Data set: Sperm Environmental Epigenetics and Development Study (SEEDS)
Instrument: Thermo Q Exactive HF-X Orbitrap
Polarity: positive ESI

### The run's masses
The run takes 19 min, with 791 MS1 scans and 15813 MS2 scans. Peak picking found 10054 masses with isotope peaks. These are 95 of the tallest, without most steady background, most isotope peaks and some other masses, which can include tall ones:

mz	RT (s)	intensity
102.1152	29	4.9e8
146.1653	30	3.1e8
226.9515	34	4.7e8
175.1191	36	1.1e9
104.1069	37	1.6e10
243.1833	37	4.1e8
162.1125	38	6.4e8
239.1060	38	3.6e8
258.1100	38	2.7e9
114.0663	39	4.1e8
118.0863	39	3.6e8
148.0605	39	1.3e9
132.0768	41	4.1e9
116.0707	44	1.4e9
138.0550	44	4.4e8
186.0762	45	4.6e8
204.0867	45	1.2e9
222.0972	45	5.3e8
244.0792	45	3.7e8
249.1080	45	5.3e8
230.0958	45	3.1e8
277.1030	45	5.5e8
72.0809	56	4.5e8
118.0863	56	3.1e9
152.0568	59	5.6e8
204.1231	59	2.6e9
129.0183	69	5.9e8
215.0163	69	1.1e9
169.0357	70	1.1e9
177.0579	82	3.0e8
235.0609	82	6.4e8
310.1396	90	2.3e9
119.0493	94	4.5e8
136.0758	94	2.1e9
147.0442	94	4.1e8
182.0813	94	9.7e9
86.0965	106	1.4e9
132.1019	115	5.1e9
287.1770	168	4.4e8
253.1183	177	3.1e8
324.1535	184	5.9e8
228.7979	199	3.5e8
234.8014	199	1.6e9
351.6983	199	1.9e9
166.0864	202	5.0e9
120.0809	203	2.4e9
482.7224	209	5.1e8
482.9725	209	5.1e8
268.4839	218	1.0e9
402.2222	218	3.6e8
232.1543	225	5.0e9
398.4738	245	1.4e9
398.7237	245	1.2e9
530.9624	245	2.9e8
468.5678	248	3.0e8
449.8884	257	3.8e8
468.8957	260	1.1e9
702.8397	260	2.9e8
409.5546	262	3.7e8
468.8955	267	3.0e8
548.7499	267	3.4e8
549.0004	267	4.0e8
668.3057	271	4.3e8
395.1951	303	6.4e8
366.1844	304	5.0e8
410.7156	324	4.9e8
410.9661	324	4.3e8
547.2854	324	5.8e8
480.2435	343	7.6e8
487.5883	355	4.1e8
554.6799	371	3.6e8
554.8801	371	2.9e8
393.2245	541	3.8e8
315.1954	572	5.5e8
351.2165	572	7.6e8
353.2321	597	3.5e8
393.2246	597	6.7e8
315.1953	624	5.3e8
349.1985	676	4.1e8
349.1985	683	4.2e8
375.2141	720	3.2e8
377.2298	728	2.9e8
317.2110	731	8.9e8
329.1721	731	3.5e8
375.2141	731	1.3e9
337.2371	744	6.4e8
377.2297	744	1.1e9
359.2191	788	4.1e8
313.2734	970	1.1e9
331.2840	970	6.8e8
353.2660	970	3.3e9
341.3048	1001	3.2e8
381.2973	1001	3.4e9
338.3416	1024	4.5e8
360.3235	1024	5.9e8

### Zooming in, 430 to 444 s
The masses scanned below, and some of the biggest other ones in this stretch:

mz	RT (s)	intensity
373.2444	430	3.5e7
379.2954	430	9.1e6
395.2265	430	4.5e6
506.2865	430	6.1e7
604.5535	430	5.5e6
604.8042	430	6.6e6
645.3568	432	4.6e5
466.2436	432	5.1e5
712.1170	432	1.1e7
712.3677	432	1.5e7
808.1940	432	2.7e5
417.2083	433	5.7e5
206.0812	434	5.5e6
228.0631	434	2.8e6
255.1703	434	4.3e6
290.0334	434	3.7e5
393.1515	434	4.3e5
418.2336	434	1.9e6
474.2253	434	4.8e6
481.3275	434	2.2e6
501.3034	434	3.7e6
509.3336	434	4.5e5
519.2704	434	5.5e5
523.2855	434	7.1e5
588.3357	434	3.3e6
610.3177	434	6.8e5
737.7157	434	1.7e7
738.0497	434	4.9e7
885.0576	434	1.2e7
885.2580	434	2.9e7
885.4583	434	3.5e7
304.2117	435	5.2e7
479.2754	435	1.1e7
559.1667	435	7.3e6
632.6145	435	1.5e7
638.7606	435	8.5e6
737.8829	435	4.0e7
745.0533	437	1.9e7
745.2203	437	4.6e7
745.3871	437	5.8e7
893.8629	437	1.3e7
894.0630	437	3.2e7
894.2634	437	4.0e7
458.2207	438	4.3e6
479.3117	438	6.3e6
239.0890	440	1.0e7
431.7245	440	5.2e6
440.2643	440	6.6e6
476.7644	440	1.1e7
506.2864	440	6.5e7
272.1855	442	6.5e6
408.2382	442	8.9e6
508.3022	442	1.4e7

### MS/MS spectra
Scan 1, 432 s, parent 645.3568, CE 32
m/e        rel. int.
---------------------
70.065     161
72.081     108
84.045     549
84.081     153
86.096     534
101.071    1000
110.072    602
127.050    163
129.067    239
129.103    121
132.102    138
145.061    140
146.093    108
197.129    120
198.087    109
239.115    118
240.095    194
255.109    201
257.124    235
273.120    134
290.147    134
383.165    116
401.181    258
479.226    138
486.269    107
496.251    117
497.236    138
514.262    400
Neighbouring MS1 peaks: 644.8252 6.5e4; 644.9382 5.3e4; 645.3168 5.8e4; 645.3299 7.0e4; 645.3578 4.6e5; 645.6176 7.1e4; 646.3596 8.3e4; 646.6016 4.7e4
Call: Small ions: 145.061 C5H9N2O3+, 132.102 C6H14NO2+, 129.103 C6H13N2O+, 127.050 C5H7N2O2+, 110.072 C5H8N3+, 101.071 C4H9N2O+, 86.096 C5H12N+, 84.081 C5H10N+, 84.045 C4H6NO+, 72.081 C4H10N+, 70.065 C4H8N+.

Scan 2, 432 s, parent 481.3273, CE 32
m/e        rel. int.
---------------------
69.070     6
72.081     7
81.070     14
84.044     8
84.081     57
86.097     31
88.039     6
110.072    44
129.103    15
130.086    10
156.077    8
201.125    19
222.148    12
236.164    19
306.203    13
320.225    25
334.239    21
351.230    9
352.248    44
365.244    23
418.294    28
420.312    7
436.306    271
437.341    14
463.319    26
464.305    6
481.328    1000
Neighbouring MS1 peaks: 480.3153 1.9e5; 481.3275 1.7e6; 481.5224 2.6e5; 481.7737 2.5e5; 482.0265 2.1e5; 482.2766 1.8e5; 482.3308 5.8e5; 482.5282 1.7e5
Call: Ion formula probably C26H45N2O6+.
Peak formulas, by exact mass: 81.070 C6H9+; 84.081 C5H10N+; 86.097 C5H12N+; 129.103 C6H13N2O+; 201.125 C9H17N2O3+; 352.248 C20H34NO4+; 365.244 C20H33N2O4+; 418.294 C25H40NO4+; 436.306 C25H42NO5+; 481.328 C26H45N2O6+ (precursor)

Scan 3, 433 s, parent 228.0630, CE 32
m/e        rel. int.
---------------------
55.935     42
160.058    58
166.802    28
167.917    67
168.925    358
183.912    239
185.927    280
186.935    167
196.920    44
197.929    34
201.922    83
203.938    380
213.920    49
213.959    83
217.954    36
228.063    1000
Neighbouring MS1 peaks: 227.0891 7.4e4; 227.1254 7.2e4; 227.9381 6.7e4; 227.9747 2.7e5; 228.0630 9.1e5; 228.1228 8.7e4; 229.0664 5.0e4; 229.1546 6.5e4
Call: Composition C11H11NNaO3+; not identified further. Another ion of the same compound would help confirm this.

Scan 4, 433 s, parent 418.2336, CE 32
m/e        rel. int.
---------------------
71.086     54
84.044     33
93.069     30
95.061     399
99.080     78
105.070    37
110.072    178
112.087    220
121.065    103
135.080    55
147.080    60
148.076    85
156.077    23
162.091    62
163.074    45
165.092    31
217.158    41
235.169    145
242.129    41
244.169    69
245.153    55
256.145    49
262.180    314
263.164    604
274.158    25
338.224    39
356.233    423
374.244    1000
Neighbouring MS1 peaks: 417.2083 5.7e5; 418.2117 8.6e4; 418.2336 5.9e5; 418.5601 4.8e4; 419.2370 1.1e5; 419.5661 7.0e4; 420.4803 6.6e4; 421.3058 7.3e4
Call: Losses from the precursor: CO2 to 374.244. Candidate ion formulas, none certain: C22H32N3O5+ 0.80. Top candidate: [M+H]+ of C22H31N3O5. If C22H32N3O5+: fragment formulas: 374.244 C21H32N3O3+, 356.233 C21H30N3O2+, 263.164 C16H23O3+, 262.180 C16H24NO2+, 256.145 C15H18N3O+, 244.169 C16H22NO+, 242.129 C14H16N3O+, 235.169 C15H23O2+, 217.158 C15H21O+, 162.091 C10H12NO+, 148.076 C9H10NO+, 147.080 C10H11O+, 135.080 C9H11O+, 121.065 C8H9O+, 112.087 C5H10N3+, 110.072 C5H8N3+, 99.080 C6H11O+, 95.061 C5H7N2+, 71.086 C5H11+.

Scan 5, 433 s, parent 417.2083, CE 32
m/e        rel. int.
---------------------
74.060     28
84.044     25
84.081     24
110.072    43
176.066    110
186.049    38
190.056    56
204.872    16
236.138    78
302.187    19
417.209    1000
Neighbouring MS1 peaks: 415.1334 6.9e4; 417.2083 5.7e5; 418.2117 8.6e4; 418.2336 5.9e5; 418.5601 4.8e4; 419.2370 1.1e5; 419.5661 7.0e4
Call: Small ions: 110.072 C5H8N3+, 84.081 C5H10N+, 84.044 C4H6NO+, 74.060 C3H8NO+.

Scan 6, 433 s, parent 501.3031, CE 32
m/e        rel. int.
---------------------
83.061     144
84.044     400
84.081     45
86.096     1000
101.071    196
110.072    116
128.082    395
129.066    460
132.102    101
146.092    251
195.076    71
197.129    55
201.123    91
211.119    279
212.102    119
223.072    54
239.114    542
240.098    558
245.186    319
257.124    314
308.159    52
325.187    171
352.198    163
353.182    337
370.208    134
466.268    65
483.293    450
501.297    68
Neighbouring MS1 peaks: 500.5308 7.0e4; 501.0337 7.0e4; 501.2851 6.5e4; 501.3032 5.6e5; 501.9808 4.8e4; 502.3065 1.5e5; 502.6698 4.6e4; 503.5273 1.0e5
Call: C22H41N6O7+; most likely C22H40N6O7 as [M+H]+. No structure assigned. Class: Polypeptides.
Peak formulas, by exact mass: 83.061 C4H7N2+; 84.044 C4H6NO+; 84.081 C5H10N+; 86.096 C5H12N+; 101.071 C4H9N2O+; 110.072 C5H8N3+; 128.082 C5H10N3O+; 129.066 C5H9N2O2+; 132.102 C6H14NO2+; 146.092 C5H12N3O2+; 195.076 C9H11N2O3+; 197.129 C10H17N2O2+; 201.123 C9H17N2O3+; 211.119 C9H15N4O2+; 212.102 C7H12N6O2+•; 223.072 C10H11N2O4+; 239.114 C10H15N4O3+; 240.098 C10H14N3O4+; 245.186 C12H25N2O3+; 257.124 C10H17N4O4+; 325.187 C15H25N4O4+; 352.198 C16H26N5O4+; 353.182 C16H25N4O5+; 370.208 C16H28N5O5+; 466.268 C22H36N5O6+; 483.293 C22H39N6O6+

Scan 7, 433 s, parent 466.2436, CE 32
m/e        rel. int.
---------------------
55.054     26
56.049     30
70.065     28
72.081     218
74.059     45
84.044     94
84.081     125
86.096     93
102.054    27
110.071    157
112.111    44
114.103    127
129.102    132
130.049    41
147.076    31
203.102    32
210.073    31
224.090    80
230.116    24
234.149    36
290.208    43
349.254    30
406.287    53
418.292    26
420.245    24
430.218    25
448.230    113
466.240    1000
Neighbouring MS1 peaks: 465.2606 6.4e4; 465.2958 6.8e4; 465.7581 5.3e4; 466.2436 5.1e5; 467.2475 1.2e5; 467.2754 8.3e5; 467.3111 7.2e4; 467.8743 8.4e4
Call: Small ions: 130.049 C5H8NO3+, 129.102 C6H13N2O+, 114.103 C5H12N3+, 110.071 C5H8N3+, 86.096 C5H12N+, 84.081 C5H10N+, 84.044 C4H6NO+, 72.081 C4H10N+, 70.065 C4H8N+, 56.049 C3H6N+, 55.054 C4H7+.

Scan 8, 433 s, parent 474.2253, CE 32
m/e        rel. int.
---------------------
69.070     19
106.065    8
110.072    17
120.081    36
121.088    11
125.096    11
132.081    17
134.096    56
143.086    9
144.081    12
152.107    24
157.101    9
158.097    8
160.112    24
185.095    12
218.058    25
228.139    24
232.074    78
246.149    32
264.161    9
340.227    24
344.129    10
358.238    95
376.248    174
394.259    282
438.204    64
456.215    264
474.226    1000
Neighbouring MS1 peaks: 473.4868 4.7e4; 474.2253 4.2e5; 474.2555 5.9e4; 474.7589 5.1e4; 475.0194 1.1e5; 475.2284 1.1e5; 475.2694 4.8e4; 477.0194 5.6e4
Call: Ion formula probably C24H37KNO6+. Another ion of the same compound would help confirm this.
Peak formulas, by exact mass: 69.070 C5H9+; 120.081 C8H10N+; 125.096 C8H13O+; 132.081 C9H10N+; 134.096 C9H12N+; 144.081 C10H10N+; 152.107 C9H14NO+; 160.112 C11H14N+; 185.095 C8H18KO2+; 218.058 C10H13KNO2+; 228.139 C15H18NO+; 232.074 C11H15KNO2+; 246.149 C15H20NO2+; 340.227 C22H30NO2+; 358.238 C22H32NO3+; 376.248 C22H34NO4+; 394.259 C22H36NO5+; 438.204 C24H33KNO4+; 456.215 C24H35KNO5+; 474.226 C24H37KNO6+ (precursor)

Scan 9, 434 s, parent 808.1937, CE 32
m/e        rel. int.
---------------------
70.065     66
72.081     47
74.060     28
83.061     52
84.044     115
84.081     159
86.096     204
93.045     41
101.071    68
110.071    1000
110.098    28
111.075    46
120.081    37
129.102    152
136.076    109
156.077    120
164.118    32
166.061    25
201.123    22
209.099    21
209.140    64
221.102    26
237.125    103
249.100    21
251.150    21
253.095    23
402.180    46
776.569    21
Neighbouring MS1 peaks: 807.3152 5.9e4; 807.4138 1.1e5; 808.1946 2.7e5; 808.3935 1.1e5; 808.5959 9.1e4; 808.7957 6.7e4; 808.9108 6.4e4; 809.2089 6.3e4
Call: Small ions: 156.077 C6H10N3O2+, 136.076 C8H10NO+, 129.102 C6H13N2O+, 110.071 C5H8N3+, 101.071 C4H9N2O+, 86.096 C5H12N+, 84.081 C5H10N+, 84.044 C4H6NO+, 83.061 C4H7N2+, 70.065 C4H8N+. The spectrum may be mixed.

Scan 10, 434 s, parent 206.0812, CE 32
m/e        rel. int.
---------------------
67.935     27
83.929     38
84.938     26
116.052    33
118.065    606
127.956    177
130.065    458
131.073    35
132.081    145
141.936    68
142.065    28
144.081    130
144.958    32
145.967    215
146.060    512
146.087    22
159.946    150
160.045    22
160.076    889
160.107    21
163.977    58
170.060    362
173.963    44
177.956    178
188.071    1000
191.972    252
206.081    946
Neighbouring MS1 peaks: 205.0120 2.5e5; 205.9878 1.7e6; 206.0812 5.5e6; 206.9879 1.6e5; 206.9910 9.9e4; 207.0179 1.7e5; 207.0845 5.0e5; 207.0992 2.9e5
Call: [M+H]+ of Indolelactic acid (C11H11NO3); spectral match. O=C(O)C(O)Cc1c[nH]c2ccccc12. Compound class: Organoheterocyclic compounds / Indoles and derivatives.
Peak formulas, by exact mass: 118.065 C8H8N+; 130.065 C9H8N+ indolylmethyl (quinolinium); 132.081 C9H10N+; 142.065 C10H8N+; 144.081 C10H10N+; 146.060 C9H8NO+; 160.076 C10H10NO+; 170.060 C11H8NO+; 188.071 C11H10NO2+; 206.081 C11H12NO3+ (precursor)

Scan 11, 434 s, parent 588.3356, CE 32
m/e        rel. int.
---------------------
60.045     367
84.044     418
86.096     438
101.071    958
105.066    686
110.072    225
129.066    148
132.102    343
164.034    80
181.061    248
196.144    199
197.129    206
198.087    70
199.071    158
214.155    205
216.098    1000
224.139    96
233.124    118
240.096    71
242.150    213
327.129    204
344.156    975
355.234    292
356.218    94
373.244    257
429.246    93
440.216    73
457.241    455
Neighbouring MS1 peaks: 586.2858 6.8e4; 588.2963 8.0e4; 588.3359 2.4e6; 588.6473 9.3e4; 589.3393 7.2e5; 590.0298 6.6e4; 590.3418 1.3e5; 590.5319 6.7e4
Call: C25H46N7O9+; most likely C25H45N7O9 as [M+H]+. No structure assigned.
Peak formulas, by exact mass: 60.045 C2H6NO+; 84.044 C4H6NO+; 86.096 C5H12N+; 101.071 C4H9N2O+; 105.066 C3H9N2O2+; 110.072 C5H8N3+; 129.066 C5H9N2O2+; 132.102 C6H14NO2+; 164.034 C8H6NO3+; 181.061 C8H9N2O3+; 196.144 C10H18N3O+; 197.129 C10H17N2O2+; 199.071 C8H11N2O4+; 214.155 C10H20N3O2+; 216.098 C8H14N3O4+; 224.139 C11H18N3O2+; 233.124 C8H17N4O4+; 242.150 C11H20N3O3+; 327.129 C13H19N4O6+; 344.156 C13H22N5O6+; 356.218 C17H30N3O5+; 373.244 C17H33N4O5+; 429.246 C18H33N6O6+; 457.241 C19H33N6O7+

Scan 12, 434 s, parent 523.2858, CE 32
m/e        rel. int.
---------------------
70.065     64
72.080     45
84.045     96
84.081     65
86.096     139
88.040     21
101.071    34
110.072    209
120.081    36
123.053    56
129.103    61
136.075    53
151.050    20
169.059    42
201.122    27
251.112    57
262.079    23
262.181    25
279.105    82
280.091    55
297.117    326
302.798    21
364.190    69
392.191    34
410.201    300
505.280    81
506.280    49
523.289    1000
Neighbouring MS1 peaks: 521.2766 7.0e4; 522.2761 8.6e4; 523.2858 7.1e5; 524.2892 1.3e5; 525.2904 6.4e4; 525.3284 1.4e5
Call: Elutes with scan 6, and the two masses fit one molecule, C22H40N6O7, as [M+H]+ there and [M+Na]+ here. Without that clue: Small ions: 129.103 C6H13N2O+, 120.081 C8H10N+, 110.072 C5H8N3+, 101.071 C4H9N2O+, 88.040 C3H6NO2+, 86.096 C5H12N+, 84.081 C5H10N+, 84.045 C4H6NO+, 72.080 C4H10N+, 70.065 C4H8N+.

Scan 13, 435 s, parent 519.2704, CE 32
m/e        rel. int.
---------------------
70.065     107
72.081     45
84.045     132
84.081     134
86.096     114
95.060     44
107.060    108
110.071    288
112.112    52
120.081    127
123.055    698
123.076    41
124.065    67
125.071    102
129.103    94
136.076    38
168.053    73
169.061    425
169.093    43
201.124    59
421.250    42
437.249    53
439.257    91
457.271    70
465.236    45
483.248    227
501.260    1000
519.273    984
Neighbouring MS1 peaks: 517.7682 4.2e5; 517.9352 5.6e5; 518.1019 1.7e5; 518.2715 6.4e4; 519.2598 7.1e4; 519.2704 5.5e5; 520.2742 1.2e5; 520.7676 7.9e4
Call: Losses from the precursor: H2O to 501.260, 2 H2O to 483.248. Candidate ion formulas, none certain: C27H39N2O8+ 0.84. If C27H39N2O8+: assigned product ions: 501.260 C27H37N2O7+, 483.248 C27H35N2O6+, 457.271 C26H37N2O5+, 421.250 C26H33N2O3+, 201.124 C9H17N2O3+, 169.061 C7H9N2O3+, 129.103 C6H13N2O+, 125.071 C6H9N2O+, 123.076 C3H11N2O3+, 123.055 C6H7N2O+, 120.081 C8H10N+, 112.112 C7H14N+, 107.060 C6H7N2+, 95.060 C5H7N2+, 86.096 C5H12N+, 84.081 C5H10N+, 84.045 C4H6NO+, 72.081 C4H10N+, 70.065 C4H8N+.

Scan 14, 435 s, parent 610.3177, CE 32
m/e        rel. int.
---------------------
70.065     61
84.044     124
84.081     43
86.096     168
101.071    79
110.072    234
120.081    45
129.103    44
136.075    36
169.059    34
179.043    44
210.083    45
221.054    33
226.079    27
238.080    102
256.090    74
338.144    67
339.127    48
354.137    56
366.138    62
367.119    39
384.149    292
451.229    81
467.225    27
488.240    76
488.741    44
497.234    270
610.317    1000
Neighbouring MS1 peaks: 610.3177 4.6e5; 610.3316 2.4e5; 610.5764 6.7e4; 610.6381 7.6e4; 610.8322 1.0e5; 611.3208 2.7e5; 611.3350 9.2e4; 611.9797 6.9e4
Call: Appears at about the same time as scan 11, and the two masses fit one molecule, C25H45N7O9, as [M+H]+ there and [M+Na]+ here. That would make the ion C25H45N7NaO9+.
Peak formulas, by exact mass: 70.065 C4H8N+; 84.044 C4H6NO+; 84.081 C5H10N+; 86.096 C5H12N+; 101.071 C4H9N2O+; 110.072 C5H8N3+; 120.081 C8H10N+; 129.103 C6H13N2O+; 136.075 C8H10NO+; 169.059 C5H10N2NaO3+; 179.043 C6H8N2NaO3+; 238.080 C8H13N3NaO4+; 256.090 C8H15N3NaO5+; 354.137 C9H20N7O8+; 367.119 C8H20N6NaO9+; 610.317 C25H45N7NaO9+ (precursor)

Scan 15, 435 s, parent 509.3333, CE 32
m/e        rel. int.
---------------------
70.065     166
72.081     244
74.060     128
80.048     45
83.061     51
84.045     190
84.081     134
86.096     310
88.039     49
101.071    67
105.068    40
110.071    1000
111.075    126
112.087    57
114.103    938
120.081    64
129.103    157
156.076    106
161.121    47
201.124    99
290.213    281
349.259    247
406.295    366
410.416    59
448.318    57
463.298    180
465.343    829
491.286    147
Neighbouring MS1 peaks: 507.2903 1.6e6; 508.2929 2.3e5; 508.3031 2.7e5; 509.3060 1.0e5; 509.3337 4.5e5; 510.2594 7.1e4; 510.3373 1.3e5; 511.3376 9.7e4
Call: Losses from the precursor: CO2 to 465.343. Small ions: 120.081 C8H10N+, 114.103 C5H12N3+, 112.087 C5H10N3+, 110.071 C5H8N3+, 101.071 C4H9N2O+, 86.096 C5H12N+, 84.081 C5H10N+, 84.045 C4H6NO+, 83.061 C4H7N2+, 74.060 C3H8NO+, 72.081 C4H10N+, 70.065 C4H8N+. Candidate ion formulas, none certain: C26H45N4O6+ 0.29.

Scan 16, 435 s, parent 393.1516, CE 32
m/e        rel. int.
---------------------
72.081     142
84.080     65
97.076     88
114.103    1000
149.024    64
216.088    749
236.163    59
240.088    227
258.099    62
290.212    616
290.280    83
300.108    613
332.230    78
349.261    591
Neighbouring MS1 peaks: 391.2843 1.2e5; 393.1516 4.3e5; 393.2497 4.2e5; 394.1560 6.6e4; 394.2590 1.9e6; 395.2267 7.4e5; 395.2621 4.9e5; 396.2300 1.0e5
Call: Tentatively COC(=O)NC(C(=O)OC)C(O)Cc1c(C)nc2n(C)c3nc[nH]c3c(=O)n12 (C16H20N6O6, [M+H]+). A better scan would help confirm this. The spectrum may be mixed.
Chance of each structure for C16H20N6O6 [M+H]+: COC(=O)NC(C(=O)OC)C(O)Cc1c(C)nc2n(C)c3nc[nH]c3c(=O)n12: 0.61; other: 0.39
Peak formulas, by exact mass: 72.081 C4H10N+; 84.080 C5H10N+; 97.076 C5H9N2+; 114.103 C5H12N3+; 149.024 C8H5O3+; 258.099 C12H12N5O2+

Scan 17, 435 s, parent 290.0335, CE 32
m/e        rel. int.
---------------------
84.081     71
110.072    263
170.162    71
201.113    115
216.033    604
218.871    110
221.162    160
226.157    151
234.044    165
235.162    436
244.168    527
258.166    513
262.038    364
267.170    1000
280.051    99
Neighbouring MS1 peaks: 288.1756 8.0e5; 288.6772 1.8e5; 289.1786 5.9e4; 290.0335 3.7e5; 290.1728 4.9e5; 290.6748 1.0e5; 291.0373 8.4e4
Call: Losses from the precursor: CO to 262.038, C2H2O3 to 216.033. Small ions: 84.081 C5H10N+. The spectrum may be mixed.

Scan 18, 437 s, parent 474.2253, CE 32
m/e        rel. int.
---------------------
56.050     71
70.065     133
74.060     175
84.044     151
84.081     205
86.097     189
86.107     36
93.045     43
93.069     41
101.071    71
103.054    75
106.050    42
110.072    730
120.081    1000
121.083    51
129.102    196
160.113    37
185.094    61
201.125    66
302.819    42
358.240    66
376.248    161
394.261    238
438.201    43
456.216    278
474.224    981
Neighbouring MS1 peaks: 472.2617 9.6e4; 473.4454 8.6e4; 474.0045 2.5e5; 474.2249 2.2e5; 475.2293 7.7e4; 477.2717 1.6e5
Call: Composition C24H37KNO6+; not identified further. Another ion of the same compound would help confirm this.
Peak formulas, by exact mass: 56.050 C3H6N+; 70.065 C4H8N+; 74.060 C3H8NO+; 84.044 C4H6NO+; 84.081 C5H10N+; 86.097 C5H12N+; 93.069 C7H9+; 103.054 C8H7+; 106.050 C3H8NO3+; 120.081 C8H10N+; 185.094 C8H18KO2+; 376.248 C22H34NO4+; 394.261 C22H36NO5+; 456.216 C24H35KNO5+; 474.224 C24H37KNO6+ (precursor)

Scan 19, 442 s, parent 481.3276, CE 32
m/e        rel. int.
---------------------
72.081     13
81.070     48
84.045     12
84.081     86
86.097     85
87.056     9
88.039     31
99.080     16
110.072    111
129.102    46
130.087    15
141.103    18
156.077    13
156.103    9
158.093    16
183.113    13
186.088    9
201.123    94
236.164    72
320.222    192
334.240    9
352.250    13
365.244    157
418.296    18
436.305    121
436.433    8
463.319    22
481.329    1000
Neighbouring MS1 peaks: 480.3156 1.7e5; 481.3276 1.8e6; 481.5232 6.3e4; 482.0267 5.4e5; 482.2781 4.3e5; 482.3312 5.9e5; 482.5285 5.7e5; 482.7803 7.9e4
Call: Ion formula probably C26H45N2O6+.
Peak formulas, by exact mass: 72.081 C4H10N+; 81.070 C6H9+; 84.045 C4H6NO+; 84.081 C5H10N+; 86.097 C5H12N+; 87.056 C3H7N2O+; 88.039 C3H6NO2+; 99.080 C6H11O+; 129.102 C6H13N2O+; 130.087 C6H12NO2+; 141.103 C7H13N2O+; 156.103 C8H14NO2+; 183.113 C9H15N2O2+; 201.123 C9H17N2O3+; 236.164 C14H22NO2+; 320.222 C19H30NO3+; 365.244 C20H33N2O4+; 418.296 C25H40NO4+; 436.305 C25H42NO5+; 481.329 C26H45N2O6+ (precursor)

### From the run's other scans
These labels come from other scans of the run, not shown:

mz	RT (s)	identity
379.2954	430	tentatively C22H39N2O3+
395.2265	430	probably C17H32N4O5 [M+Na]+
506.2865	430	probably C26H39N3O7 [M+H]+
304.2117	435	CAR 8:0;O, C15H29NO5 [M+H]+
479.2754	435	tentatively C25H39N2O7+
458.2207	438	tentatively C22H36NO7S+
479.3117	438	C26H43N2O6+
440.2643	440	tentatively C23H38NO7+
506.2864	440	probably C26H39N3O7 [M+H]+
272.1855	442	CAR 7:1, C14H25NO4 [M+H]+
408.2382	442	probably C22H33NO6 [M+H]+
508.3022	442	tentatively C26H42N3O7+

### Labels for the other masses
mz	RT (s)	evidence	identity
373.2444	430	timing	probably [M+H]+ of the molecule that gives 395.2265 (C17H32N4O5)
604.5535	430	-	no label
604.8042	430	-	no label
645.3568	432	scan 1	no label
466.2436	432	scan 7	no label
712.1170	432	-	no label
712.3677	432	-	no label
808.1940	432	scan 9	no label
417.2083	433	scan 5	no label
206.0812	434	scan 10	putatively Indolelactic acid, C11H11NO3 [M+H]+
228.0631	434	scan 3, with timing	probably [M+Na]+ of the molecule that gives 206.0812 (putatively Indolelactic acid)
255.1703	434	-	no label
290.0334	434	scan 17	no label
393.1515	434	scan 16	tentatively COC(=O)NC(C(=O)OC)C(O)Cc1c(C)nc2n(C)c3nc[nH]c3c(=O)n12, C16H20N6O6 [M+H]+ (the spectrum may be mixed)
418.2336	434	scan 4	no label
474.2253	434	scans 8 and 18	tentatively C24H37KNO6+
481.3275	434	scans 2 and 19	tentatively C26H45N2O6+
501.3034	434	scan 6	probably C22H40N6O7 [M+H]+
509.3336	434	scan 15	no label
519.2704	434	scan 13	no label
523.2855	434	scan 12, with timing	probably [M+Na]+ of the molecule that gives 501.3034 (C22H40N6O7)
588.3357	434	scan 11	probably C25H45N7O9 [M+H]+
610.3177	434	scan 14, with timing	probably [M+Na]+ of the molecule that gives 588.3357 (C25H45N7O9)
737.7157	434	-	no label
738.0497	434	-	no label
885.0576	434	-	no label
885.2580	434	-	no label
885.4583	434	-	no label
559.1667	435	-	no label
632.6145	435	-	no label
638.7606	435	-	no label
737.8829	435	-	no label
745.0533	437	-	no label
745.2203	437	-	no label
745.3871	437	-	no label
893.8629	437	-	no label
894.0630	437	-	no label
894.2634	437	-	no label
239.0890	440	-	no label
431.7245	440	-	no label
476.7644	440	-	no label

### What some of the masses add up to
- At 430 s, 2 masses probably come from one molecule, C17H32N4O5: 395.2265 [M+Na]+ and 373.2444 [M+H]+.
- At 434 s, 2 masses probably come from one molecule, putatively Indolelactic acid (C11H11NO3): 206.0812 [M+H]+ and 228.0631 [M+Na]+.
- At 434 s, 2 masses probably come from one molecule, C22H40N6O7: 501.3034 [M+H]+ and 523.2855 [M+Na]+.
- At 434 s, 2 masses probably come from one molecule, C25H45N7O9: 588.3357 [M+H]+ and 610.3177 [M+Na]+.